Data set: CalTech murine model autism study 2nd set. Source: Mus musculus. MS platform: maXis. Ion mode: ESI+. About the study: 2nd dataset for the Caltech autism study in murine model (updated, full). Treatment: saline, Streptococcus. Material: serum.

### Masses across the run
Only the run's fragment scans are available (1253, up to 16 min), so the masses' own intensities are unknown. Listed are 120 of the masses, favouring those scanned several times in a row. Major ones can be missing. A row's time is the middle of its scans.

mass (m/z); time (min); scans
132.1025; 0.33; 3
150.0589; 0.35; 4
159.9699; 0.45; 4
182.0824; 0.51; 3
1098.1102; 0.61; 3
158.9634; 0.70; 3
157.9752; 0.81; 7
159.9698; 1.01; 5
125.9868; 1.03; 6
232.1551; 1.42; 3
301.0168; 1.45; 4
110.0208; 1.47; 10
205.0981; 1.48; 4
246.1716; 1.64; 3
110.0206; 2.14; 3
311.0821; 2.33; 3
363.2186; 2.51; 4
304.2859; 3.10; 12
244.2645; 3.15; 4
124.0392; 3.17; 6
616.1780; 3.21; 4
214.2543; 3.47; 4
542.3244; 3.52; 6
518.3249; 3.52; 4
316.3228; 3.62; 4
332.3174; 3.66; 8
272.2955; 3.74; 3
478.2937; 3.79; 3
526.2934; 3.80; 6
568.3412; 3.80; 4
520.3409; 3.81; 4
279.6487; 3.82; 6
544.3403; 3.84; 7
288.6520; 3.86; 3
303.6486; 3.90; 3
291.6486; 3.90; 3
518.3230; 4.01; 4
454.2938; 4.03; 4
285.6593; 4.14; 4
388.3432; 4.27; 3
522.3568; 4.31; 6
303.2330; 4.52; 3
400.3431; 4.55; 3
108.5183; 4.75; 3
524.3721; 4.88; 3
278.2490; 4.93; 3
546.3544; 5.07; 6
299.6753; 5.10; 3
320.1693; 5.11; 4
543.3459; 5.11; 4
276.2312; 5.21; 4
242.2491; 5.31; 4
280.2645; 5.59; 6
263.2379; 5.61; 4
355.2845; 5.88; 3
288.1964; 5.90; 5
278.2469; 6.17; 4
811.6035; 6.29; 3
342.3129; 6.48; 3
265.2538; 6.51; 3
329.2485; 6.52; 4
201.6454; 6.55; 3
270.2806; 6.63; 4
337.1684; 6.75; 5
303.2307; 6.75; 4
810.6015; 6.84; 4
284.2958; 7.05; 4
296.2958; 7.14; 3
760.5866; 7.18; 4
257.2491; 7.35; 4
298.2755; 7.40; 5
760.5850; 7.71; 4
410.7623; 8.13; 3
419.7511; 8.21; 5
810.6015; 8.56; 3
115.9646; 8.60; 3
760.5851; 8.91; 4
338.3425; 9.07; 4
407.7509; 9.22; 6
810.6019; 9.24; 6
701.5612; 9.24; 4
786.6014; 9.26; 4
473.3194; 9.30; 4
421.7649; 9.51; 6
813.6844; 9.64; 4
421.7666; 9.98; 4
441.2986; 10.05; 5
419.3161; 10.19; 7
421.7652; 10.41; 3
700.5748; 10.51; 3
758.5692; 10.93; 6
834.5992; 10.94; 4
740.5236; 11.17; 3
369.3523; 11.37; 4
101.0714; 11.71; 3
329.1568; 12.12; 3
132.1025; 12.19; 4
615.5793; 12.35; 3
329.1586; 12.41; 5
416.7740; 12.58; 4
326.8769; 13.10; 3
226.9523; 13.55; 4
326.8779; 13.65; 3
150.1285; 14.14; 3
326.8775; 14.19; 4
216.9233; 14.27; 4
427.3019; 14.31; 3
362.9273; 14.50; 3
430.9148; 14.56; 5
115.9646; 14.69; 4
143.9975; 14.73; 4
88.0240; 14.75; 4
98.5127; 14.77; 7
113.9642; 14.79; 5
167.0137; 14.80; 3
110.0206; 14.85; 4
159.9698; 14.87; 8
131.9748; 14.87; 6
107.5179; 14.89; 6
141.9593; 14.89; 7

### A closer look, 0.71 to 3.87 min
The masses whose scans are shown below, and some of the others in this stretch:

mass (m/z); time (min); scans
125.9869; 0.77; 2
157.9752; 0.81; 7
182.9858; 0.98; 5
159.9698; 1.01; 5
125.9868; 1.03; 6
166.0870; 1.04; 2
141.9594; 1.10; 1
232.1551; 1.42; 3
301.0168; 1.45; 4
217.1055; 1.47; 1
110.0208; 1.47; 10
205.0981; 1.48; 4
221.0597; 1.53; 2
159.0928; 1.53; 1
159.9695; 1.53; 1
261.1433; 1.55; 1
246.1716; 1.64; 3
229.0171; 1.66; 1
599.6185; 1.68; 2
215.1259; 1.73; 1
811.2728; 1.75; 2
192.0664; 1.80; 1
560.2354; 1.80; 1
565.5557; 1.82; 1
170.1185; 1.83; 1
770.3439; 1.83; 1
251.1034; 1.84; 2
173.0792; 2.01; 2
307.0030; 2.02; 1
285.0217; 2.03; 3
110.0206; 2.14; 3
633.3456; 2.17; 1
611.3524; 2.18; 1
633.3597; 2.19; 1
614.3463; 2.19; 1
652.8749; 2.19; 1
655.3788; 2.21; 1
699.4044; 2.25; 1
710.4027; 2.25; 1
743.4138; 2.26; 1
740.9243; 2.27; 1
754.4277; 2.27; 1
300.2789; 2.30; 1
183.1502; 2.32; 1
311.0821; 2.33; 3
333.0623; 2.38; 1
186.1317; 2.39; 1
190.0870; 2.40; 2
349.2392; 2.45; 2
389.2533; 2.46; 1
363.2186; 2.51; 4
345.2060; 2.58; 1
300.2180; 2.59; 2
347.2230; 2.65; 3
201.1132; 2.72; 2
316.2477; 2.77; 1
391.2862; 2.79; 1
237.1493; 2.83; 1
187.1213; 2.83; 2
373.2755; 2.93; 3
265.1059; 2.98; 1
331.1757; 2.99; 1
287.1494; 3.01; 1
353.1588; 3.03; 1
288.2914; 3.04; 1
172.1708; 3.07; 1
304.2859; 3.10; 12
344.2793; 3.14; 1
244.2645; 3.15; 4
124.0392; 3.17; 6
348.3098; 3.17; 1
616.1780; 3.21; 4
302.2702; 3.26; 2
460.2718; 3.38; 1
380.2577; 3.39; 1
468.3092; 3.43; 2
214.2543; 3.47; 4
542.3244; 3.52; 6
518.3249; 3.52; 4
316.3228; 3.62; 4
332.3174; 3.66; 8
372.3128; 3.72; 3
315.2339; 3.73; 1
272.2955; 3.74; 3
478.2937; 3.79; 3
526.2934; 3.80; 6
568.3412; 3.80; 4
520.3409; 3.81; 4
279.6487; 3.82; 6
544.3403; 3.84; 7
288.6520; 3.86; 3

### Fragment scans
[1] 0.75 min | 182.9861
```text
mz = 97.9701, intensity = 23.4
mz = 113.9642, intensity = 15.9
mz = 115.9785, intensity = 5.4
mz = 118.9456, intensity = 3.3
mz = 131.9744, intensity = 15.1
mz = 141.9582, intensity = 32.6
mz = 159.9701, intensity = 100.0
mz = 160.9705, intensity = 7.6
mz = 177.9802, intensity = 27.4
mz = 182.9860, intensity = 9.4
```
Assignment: Reads as inorganic or metal-containing ion. (p = 0.80)

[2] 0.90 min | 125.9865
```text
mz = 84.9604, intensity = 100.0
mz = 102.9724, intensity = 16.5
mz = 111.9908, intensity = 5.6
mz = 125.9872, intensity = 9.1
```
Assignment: Reads as calcium adduct ion (CaC3H4NO2+). (p = 0.85)

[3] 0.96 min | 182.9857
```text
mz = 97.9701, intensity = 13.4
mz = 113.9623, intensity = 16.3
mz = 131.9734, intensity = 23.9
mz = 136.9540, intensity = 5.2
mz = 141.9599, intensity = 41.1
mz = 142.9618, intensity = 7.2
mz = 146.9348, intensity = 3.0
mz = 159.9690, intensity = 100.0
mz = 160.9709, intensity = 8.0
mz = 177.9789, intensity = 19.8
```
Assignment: Reads as inorganic or metal-containing ion. (p = 0.80)

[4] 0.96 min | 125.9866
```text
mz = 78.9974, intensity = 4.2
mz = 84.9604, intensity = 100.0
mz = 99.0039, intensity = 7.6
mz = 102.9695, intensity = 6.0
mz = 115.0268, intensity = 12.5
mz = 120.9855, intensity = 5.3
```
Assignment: Reads as calcium adduct ion (CaC3H4NO2+). A better scan would help confirm this. (p = 0.77)

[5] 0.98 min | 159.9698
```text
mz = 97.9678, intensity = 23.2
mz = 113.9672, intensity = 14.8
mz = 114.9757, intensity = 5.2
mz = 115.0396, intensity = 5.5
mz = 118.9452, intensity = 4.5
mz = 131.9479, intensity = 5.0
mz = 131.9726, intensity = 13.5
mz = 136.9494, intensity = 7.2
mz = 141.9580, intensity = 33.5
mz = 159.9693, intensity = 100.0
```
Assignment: Reads as inorganic or metal-containing ion. (p = 0.80)

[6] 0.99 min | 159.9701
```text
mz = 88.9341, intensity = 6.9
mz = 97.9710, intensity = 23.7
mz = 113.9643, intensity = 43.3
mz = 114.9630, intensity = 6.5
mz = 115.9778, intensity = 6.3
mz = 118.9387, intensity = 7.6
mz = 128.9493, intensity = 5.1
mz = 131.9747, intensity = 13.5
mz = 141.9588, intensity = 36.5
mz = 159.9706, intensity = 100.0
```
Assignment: Reads as inorganic or metal-containing ion. (p = 0.80)

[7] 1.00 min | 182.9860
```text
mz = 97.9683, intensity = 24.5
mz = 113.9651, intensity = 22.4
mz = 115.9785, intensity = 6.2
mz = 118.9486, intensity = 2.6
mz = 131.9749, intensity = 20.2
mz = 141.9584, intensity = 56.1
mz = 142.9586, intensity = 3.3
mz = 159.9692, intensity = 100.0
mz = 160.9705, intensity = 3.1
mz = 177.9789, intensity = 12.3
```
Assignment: Reads as inorganic or metal-containing ion. (p = 0.80)

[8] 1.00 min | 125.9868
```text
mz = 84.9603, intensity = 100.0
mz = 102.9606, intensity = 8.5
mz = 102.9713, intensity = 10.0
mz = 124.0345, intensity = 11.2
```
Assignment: Reads as calcium adduct ion (CaC3H4NO2+). A better scan would help confirm this. (p = 0.77)

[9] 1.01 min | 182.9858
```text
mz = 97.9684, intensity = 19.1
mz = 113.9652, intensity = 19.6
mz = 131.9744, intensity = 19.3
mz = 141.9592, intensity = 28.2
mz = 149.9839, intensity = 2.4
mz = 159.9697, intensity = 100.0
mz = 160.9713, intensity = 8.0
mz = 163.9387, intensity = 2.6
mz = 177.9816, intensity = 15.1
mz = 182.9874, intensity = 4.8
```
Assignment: Reads as inorganic or metal-containing ion. (p = 0.80)

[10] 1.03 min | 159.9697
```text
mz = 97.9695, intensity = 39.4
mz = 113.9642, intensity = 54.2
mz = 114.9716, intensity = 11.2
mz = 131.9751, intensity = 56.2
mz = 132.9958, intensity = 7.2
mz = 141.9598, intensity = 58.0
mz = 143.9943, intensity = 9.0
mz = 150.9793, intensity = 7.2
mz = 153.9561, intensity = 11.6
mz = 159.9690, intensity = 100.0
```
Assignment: Reads as inorganic or metal-containing ion. (p = 0.80)

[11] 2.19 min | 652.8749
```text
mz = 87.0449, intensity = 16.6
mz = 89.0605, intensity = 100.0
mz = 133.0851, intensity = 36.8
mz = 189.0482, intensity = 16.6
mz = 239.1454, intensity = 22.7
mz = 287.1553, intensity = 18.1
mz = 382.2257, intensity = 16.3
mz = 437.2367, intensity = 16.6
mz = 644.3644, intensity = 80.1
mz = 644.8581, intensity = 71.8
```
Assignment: Formula: undetermined. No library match.

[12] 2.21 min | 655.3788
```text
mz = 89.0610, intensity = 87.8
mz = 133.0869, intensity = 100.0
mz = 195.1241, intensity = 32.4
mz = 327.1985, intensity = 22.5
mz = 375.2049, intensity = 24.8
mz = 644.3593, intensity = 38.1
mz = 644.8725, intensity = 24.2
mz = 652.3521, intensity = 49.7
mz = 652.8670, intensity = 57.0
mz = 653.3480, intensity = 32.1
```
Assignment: Formula: undetermined. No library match.

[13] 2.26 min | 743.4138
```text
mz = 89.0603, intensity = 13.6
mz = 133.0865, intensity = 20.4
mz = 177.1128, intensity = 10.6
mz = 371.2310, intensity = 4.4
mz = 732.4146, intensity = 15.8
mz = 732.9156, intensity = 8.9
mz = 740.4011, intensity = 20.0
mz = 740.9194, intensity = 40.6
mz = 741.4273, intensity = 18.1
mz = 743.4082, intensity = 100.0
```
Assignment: Formula: undetermined. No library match.

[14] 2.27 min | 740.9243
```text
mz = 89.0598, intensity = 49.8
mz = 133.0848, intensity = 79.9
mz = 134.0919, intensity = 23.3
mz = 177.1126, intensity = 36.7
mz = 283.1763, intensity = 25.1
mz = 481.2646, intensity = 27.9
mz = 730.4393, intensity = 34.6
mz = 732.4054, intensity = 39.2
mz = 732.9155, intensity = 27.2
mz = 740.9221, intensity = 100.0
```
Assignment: Formula: undetermined. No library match.

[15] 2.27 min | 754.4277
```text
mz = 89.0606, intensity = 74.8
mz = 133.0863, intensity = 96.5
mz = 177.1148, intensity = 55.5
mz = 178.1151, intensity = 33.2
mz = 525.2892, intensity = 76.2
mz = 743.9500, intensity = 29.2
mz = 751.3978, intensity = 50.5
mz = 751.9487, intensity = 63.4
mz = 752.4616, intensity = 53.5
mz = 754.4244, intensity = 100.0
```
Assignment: Formula: undetermined. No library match.

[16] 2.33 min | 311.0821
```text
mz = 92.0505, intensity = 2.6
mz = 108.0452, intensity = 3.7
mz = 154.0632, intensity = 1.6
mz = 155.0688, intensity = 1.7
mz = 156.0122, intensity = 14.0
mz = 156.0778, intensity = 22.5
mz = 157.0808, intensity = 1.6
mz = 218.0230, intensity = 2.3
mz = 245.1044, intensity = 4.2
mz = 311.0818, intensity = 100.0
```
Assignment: Level 2: Sulfadimethoxine | C12H14N4O4S | [M+H]+ | COc1cc(NS(=O)(=O)c2ccc(N)cc2)nc(OC)n1 Ambiguous: Sulfadoxine (COc1ncnc(NS(=O)(=O)c2ccc(N)cc2)c1OC) fits too. Belongs to Benzenoids / Benzene and substituted derivatives.
Fragment ions: 92.0505: C6H6N+; 108.0452: C6H6NO+; 156.0122: C6H6NO2S+ loss of C6H9N3O2; 156.0778: C6H10N3O2+ loss of C6H5NO2S; 218.0230: C6H8N3O4S+ loss of C6H7N; 245.1044: C12H13N4O2+ loss of H2O2S; 311.0818: C12H15N4O4S+ precursor

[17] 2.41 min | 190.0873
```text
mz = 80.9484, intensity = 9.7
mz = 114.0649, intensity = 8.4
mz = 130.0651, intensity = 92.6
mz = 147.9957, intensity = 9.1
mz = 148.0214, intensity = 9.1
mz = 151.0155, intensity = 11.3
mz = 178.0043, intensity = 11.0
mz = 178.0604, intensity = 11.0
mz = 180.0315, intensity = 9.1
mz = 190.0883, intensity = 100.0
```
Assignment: Neutral losses: C2H4O2 to 130.0651. Formula: undetermined. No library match.

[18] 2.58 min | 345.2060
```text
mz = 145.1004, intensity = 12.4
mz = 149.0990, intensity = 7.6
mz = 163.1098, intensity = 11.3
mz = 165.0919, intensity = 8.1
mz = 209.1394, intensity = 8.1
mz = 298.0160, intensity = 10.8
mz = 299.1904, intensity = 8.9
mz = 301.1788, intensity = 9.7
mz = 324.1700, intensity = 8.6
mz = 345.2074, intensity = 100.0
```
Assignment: Tentative composition C21H29O4+.

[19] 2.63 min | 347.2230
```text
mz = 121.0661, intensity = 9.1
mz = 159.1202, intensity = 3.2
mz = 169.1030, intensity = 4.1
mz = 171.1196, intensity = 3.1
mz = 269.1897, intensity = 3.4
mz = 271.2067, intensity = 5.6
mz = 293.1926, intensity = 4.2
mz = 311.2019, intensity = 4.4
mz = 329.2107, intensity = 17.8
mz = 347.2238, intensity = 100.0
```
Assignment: Ion C21H31O4+, likely [M+H]+ of C21H30O4; structure open. (p = 0.92). Class: Steroids and steroid derivatives.
Fragment ions: 121.0661: C8H9O+; 269.1897: C19H25O+ loss of C2H6O3; 271.2067: C19H27O+ loss of C2H4O3; 293.1926: C21H25O+ loss of 3 H2O; 311.2019: C21H27O2+ loss of 2 H2O; 329.2107: C21H29O3+ loss of H2O; 347.2238: C21H31O4+ precursor

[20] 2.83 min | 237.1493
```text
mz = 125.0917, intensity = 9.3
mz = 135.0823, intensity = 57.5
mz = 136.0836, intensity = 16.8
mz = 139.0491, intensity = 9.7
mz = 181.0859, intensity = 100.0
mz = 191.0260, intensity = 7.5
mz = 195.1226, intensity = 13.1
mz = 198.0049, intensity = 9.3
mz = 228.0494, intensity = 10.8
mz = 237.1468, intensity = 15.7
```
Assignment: Tentative composition C14H21O3+. This spectrum alone may not be enough to confirm it. (p = 0.61).
Fragment ions: 181.0859: C10H13O3+ loss of C4H8; 237.1468: C14H21O3+ precursor

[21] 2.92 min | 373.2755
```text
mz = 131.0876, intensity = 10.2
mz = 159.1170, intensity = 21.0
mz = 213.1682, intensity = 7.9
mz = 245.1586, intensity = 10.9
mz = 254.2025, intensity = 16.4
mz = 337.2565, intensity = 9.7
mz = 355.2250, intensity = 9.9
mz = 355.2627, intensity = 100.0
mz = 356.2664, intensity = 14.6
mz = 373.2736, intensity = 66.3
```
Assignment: The ion is C24H37O3+. (p = 0.99). Class: Steroids and steroid derivatives.
Fragment ions: 159.1170: C12H15+; 254.2025: C19H26+•; 355.2627: C24H35O2+ loss of H2O; 373.2736: C24H37O3+ precursor

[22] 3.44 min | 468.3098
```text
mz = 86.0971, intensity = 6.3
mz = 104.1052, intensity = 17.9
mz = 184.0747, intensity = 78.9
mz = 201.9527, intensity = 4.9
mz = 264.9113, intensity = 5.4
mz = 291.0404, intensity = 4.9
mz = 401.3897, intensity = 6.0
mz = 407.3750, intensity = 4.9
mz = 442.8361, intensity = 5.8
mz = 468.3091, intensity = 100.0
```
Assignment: The ion is C22H47NO7P+. (p = 0.98). Class: Glycerophospholipids.
Fragment ions: 86.0971: C5H12N+; 468.3091: C22H47NO7P+ precursor

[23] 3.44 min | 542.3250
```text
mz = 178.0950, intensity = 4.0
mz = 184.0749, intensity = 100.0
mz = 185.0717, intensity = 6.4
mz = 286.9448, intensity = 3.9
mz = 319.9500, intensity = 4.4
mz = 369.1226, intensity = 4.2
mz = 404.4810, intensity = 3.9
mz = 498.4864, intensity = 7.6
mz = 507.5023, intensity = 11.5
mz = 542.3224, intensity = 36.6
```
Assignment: lysophosphatidylcholine; LPC 20:5; C28H48NO7P; [M+H]+.

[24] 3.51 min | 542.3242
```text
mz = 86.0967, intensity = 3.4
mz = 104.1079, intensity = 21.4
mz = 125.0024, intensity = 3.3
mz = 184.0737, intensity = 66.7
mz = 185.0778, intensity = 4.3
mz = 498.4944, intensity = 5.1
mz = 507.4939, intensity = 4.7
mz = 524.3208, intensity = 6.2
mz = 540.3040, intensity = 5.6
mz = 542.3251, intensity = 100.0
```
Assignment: Fragments are those of a lysophosphatidylcholine. Mass fits LPC 20:5, C28H48NO7P, as [M+H]+.
Fragment ions: 86.0967: C5H12N+; 104.1079: C5H14NO+; 184.0737: C5H15NO4P+; 542.3251: C28H49NO7P+ precursor

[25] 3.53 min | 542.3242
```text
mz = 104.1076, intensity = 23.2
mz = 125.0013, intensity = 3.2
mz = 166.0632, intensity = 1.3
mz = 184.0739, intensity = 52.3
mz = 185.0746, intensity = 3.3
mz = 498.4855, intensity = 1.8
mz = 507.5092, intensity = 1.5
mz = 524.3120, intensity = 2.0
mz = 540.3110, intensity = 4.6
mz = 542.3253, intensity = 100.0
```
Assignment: Level 3: LPC 20:5 | C28H48NO7P | [M+H]+.
Fragment ions: 104.1076: C5H14NO+; 125.0013: C2H6O4P+; 184.0739: C5H15NO4P+; 542.3253: C28H49NO7P+ precursor

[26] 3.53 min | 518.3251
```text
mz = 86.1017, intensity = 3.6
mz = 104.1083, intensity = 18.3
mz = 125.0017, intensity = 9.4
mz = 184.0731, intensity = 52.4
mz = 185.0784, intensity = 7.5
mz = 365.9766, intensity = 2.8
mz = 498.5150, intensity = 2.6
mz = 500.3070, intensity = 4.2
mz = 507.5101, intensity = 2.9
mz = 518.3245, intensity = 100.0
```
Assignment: [M+H]+ of LPC 18:3, C26H48NO7P (rule-based lipid annotation).
Fragment ions: 104.1083: C5H14NO+; 184.0731: C5H15NO4P+; 518.3245: C26H49NO7P+ precursor

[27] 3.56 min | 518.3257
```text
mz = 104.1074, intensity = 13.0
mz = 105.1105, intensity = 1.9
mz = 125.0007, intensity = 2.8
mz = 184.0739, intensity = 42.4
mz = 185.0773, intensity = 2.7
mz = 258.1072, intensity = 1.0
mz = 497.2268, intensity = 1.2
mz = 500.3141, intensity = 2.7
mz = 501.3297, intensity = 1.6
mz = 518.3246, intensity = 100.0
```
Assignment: LPC 18:3, C26H48NO7P, [M+H]+; lysophosphatidylcholine by its class-specific fragments.
Fragment ions: 104.1074: C5H14NO+; 125.0007: C2H6O4P+; 184.0739: C5H15NO4P+; 500.3141: C26H47NO6P+ loss of H2O; 518.3246: C26H49NO7P+ precursor

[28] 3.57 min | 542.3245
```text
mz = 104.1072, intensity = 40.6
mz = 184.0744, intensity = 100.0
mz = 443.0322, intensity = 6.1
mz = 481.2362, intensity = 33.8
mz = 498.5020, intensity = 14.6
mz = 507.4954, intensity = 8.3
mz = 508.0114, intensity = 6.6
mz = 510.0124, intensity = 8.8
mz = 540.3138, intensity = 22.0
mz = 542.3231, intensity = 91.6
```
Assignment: Level 3: LPC 20:5 | C28H48NO7P | [M+H]+.
Fragment ions: 104.1072: C5H14NO+; 184.0744: C5H15NO4P+; 542.3231: C28H49NO7P+ precursor

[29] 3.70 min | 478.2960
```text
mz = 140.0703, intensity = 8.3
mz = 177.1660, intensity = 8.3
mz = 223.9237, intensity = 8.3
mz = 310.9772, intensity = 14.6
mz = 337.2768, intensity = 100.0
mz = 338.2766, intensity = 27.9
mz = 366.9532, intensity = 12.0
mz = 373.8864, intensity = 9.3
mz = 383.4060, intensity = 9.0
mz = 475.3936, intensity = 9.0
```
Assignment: Fragments are those of a lysophosphatidylethanolamine. Mass fits LPE 18:2, C23H44NO7P, as [M+H]+. The chain is known only by its carbons and double bonds.
Fragment ions: 140.0703: C7H10NO2+; 337.2768: C21H37O3+ loss of C2H8NO4P

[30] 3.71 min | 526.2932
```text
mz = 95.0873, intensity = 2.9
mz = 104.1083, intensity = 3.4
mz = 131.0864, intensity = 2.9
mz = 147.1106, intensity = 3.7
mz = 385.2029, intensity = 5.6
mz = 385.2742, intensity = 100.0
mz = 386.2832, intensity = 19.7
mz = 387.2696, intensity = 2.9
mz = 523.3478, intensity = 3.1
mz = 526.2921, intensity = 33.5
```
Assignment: Level 3: LPE 22:6 | C27H44NO7P | [M+H]+. Double-bond position and branching are not determined.
Fragment ions: 385.2742: C25H37O3+ loss of C2H8NO4P; 386.2832: C21H41NO3P+ loss of C6H4O4

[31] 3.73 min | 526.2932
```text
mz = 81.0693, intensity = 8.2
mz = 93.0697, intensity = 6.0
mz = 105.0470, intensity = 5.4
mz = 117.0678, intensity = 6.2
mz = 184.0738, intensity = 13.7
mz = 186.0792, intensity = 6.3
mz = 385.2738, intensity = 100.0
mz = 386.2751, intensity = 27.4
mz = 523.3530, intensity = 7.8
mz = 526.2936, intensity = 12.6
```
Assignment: The ion is C27H45NO7P+. (p = 0.98). Class: Glycerophospholipids.
Fragment ions: 81.0693: C6H9+; 93.0697: C7H9+; 184.0738: C5H15NO4P+; 385.2738: C25H37O3+ loss of C2H8NO4P; 526.2936: C27H45NO7P+ precursor

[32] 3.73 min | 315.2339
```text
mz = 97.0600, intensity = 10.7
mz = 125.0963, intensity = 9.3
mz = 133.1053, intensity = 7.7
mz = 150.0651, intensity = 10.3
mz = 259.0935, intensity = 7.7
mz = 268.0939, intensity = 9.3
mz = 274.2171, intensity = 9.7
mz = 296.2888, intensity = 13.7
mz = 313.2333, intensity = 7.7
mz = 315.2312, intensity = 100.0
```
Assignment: The ion is C21H31O2+. A better scan would help confirm this.

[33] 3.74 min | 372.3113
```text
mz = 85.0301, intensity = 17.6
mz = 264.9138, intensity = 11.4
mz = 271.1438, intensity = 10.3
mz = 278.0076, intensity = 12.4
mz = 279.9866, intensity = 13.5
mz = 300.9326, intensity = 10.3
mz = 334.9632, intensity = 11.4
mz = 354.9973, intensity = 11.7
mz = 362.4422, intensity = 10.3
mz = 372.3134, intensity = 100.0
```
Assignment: Tentative composition C21H42NO4+. Some main peaks are unassigned, so the spectrum may be mixed.

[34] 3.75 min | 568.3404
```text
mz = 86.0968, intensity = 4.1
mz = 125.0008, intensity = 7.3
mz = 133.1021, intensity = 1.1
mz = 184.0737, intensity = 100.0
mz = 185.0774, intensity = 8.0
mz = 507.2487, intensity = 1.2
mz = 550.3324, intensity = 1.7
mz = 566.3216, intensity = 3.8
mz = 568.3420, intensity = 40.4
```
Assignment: The ion is C30H51NO7P+. (p = 0.99). Class: Glycerophospholipids.
Fragment ions: 86.0968: C5H12N+; 125.0008: C2H6O4P+; 184.0737: C5H15NO4P+; 568.3420: C30H51NO7P+ precursor

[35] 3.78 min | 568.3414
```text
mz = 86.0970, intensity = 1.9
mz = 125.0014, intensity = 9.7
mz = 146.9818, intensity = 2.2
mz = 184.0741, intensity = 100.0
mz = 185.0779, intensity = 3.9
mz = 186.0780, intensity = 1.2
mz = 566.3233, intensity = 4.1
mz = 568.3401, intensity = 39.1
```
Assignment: The ion is C30H51NO7P+. (p = 0.99). Class: Glycerophospholipids.
Fragment ions: 184.0741: C5H15NO4P+; 568.3401: C30H51NO7P+ precursor

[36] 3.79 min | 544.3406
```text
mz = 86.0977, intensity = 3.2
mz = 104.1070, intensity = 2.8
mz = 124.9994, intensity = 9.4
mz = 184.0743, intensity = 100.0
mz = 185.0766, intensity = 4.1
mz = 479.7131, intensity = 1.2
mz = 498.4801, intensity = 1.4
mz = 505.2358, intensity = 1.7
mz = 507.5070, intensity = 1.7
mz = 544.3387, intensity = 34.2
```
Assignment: lysophosphatidylcholine; LPC 20:4; C28H50NO7P; [M+H]+. The chain is known only by its carbons and double bonds.
Fragment ions: 124.9994: C2H6O4P+; 184.0743: C5H15NO4P+; 544.3387: C28H51NO7P+ precursor

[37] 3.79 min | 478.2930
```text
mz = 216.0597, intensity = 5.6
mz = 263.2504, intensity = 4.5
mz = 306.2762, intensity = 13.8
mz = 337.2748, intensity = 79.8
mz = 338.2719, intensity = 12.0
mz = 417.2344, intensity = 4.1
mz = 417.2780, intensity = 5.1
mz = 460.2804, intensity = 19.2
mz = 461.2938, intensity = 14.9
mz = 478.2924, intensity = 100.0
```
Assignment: lysophosphatidylethanolamine; LPE 18:2; C23H44NO7P; [M+H]+.
Fragment ions: 337.2748: C21H37O3+ loss of C2H8NO4P; 338.2719: C20H36NO3+ loss of C3H9O4P; 417.2780: C22H42O5P+ loss of CH3NO2; 460.2804: C23H43NO6P+ loss of H2O; 478.2924: C23H45NO7P+ precursor

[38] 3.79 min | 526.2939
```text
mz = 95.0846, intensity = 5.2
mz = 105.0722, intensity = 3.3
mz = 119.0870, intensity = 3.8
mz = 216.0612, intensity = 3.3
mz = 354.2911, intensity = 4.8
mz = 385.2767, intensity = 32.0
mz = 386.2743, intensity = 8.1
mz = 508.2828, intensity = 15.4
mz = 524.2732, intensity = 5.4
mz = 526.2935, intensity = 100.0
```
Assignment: Level 3: LPE 22:6 | C27H44NO7P | [M+H]+.
Fragment ions: 95.0846: C7H11+; 119.0870: C9H11+; 385.2767: C25H37O3+ loss of C2H8NO4P; 508.2828: C27H43NO6P+ loss of H2O; 526.2935: C27H45NO7P+ precursor

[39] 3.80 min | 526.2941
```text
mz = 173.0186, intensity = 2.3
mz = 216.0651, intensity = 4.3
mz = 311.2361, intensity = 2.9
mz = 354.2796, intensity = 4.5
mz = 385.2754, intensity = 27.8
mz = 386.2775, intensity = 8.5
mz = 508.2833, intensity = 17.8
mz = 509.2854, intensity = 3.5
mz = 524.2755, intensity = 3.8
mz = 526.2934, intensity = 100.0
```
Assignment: Level 3: LPE 22:6 | C27H44NO7P | [M+H]+.
Fragment ions: 385.2754: C25H37O3+ loss of C2H8NO4P; 508.2833: C27H43NO6P+ loss of H2O; 526.2934: C27H45NO7P+ precursor

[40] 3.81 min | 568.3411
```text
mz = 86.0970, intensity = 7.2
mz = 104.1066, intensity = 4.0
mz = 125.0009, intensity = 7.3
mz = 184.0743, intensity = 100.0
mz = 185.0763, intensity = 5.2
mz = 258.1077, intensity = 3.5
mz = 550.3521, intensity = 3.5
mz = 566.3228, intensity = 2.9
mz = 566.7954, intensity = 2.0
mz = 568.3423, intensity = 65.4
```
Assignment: Lipid: LPC 22:6 (C30H50NO7P, [M+H]+). Double-bond position and branching are not determined.
Fragment ions: 86.0970: C5H12N+; 125.0009: C2H6O4P+; 184.0743: C5H15NO4P+; 568.3423: C30H51NO7P+ precursor

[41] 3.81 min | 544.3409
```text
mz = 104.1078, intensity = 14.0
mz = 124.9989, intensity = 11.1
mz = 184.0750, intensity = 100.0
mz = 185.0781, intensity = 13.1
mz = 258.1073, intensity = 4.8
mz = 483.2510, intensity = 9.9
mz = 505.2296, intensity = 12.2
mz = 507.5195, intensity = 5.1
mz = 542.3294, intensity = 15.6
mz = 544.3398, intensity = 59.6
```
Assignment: Fragments are those of a lysophosphatidylcholine. Mass fits LPC 20:4, C28H50NO7P, as [M+H]+.
Fragment ions: 104.1078: C5H14NO+; 124.9989: C2H6O4P+; 544.3398: C28H51NO7P+ precursor

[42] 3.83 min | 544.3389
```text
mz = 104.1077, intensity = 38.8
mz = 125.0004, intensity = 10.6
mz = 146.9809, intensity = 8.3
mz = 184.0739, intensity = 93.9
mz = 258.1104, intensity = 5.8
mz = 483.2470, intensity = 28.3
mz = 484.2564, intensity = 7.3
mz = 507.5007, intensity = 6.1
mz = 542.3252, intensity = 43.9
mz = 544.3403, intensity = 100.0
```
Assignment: Lipid LPC 20:4 (C28H50NO7P, [M+H]+); chains and positions are not fixed. (p = 0.91).
Fragment ions: 104.1077: C5H14NO+; 125.0004: C2H6O4P+; 184.0739: C5H15NO4P+; 258.1104: C8H21NO6P+; 544.3403: C28H51NO7P+ precursor

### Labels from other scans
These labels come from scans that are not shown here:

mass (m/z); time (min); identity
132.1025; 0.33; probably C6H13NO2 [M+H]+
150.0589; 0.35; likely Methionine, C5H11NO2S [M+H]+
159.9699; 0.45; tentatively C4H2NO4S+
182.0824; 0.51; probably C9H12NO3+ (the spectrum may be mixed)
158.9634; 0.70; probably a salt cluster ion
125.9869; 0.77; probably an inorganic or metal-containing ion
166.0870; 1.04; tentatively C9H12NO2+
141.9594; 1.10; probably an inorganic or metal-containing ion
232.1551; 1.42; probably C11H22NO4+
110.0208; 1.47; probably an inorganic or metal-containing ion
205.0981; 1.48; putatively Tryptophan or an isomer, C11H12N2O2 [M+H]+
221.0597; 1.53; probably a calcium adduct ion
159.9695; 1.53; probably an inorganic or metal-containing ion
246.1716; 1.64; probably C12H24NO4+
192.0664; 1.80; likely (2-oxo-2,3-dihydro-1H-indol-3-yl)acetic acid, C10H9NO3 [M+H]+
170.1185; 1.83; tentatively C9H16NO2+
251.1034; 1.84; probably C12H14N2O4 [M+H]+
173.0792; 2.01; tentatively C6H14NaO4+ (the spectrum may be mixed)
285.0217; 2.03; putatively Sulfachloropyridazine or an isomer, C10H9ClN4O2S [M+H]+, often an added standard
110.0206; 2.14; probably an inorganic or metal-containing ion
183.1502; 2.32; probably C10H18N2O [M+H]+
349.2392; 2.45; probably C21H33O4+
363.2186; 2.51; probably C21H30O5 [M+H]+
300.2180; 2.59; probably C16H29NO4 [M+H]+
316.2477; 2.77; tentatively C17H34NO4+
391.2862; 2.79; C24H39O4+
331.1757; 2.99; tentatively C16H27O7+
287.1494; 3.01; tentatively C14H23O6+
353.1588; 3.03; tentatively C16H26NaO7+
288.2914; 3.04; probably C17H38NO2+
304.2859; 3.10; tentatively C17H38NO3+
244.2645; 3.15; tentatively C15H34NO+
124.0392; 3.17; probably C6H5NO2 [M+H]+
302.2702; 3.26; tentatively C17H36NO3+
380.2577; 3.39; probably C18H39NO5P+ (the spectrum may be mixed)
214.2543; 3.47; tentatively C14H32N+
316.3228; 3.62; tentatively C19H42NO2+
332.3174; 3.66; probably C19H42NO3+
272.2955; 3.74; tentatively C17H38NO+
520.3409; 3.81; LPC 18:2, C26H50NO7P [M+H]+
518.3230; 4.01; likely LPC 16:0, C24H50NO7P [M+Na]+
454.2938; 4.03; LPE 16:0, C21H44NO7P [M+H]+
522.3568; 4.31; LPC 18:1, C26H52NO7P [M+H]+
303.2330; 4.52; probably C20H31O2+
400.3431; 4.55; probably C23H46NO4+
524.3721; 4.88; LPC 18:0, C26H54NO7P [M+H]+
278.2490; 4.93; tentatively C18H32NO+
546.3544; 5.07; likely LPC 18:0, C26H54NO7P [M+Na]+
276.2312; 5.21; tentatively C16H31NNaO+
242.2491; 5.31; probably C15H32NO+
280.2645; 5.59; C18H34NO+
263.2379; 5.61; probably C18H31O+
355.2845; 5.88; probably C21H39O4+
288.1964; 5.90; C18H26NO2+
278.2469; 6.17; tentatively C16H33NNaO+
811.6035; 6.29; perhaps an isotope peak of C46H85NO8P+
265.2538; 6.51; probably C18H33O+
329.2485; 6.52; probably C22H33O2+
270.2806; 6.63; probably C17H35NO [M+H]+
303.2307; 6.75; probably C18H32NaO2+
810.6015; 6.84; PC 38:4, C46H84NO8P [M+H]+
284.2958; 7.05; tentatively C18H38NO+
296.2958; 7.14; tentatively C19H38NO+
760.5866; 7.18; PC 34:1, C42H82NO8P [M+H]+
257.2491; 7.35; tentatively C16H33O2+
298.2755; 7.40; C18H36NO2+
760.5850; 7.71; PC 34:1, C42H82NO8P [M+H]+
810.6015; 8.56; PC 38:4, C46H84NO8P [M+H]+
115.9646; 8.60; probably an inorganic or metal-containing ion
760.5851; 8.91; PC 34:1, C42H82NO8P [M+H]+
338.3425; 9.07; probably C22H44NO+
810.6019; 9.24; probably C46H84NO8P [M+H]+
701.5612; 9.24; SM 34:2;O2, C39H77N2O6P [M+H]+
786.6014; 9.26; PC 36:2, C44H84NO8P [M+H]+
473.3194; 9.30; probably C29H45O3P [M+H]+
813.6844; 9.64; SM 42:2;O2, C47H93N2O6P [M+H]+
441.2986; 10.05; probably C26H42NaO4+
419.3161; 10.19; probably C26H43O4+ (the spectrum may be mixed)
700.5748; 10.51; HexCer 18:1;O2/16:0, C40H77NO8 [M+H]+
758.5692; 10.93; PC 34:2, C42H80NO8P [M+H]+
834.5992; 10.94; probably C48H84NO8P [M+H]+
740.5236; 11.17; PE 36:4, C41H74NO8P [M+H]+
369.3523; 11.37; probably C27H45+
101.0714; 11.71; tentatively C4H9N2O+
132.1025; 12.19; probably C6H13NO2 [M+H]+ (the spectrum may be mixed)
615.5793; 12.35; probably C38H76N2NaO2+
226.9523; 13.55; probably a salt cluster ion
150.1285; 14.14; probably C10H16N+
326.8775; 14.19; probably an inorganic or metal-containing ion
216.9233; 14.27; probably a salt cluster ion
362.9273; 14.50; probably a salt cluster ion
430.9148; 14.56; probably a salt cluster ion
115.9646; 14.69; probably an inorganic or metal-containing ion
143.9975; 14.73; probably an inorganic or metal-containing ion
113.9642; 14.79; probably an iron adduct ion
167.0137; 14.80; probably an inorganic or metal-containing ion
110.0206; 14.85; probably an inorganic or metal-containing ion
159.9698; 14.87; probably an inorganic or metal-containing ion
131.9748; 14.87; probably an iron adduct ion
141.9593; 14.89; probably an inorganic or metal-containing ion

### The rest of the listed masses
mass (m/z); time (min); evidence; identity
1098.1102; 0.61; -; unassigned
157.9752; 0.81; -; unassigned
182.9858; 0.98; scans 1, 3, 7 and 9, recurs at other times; probably an inorganic or metal-containing ion (perhaps background, or a peak's tail)
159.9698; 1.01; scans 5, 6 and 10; probably an inorganic or metal-containing ion
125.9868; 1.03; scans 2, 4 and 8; probably a calcium adduct ion
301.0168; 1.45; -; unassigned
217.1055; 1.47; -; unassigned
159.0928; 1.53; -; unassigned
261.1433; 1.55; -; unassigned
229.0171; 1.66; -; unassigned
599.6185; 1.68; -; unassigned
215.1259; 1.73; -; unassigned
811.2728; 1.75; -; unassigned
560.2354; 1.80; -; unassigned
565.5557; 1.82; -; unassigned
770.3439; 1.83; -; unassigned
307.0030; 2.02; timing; probably [M+Na]+ of the molecule that gives 285.0217 (putatively Sulfachloropyridazine or an isomer), often an added standard
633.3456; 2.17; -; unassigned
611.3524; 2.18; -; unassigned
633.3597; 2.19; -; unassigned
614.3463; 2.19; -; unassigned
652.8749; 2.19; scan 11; unassigned
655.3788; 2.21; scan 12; unassigned
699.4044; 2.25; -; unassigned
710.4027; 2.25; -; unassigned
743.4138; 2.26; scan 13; unassigned
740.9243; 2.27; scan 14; unassigned
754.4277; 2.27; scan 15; unassigned
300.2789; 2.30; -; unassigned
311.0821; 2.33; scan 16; putatively Sulfadimethoxine or an isomer, C12H14N4O4S [M+H]+, often an added standard
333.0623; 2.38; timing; probably [M+Na]+ of the molecule that gives 311.0821 (putatively Sulfadimethoxine or an isomer), often an added standard
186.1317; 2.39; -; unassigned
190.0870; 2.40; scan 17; unassigned
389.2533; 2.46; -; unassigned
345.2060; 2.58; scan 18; tentatively C21H29O4+
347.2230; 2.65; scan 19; probably C21H30O4 [M+H]+
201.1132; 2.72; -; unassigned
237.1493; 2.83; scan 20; tentatively C14H21O3+
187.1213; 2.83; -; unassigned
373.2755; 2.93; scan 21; C24H37O3+
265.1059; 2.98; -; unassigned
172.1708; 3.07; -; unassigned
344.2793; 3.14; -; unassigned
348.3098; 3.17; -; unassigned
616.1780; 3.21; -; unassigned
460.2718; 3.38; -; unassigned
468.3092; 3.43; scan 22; C22H47NO7P+
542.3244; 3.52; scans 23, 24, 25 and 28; LPC 20:5, C28H48NO7P [M+H]+
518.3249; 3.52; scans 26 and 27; LPC 18:3, C26H48NO7P [M+H]+
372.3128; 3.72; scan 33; tentatively C21H42NO4+ (the spectrum may be mixed)
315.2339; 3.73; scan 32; probably C21H31O2+
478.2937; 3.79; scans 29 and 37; LPE 18:2, C23H44NO7P [M+H]+
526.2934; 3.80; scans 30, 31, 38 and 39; LPE 22:6, C27H44NO7P [M+H]+
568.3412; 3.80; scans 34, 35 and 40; LPC 22:6, C30H50NO7P [M+H]+
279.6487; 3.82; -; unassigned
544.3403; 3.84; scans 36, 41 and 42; LPC 20:4, C28H50NO7P [M+H]+
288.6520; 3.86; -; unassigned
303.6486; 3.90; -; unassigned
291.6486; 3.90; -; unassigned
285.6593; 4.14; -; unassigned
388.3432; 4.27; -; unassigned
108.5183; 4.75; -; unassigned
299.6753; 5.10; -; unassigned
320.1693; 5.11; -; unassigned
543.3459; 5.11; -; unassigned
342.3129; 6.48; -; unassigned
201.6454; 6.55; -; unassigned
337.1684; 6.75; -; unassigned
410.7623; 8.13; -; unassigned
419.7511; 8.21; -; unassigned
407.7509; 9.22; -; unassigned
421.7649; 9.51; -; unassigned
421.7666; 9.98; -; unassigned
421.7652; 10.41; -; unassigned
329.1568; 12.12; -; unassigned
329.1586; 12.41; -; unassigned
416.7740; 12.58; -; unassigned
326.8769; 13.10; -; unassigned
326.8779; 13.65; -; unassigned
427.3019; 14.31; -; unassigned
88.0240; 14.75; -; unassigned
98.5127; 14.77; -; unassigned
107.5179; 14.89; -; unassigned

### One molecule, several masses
- At 2.03 min, 2 masses probably come from one molecule, putatively Sulfachloropyridazine or an isomer (C10H9ClN4O2S), often an added standard: 285.0217 [M+H]+ and 307.0030 [M+Na]+.
- At 2.33 min, 2 masses probably come from one molecule, putatively Sulfadimethoxine or an isomer (C12H14N4O4S), often an added standard: 311.0821 [M+H]+ and 333.0623 [M+Na]+.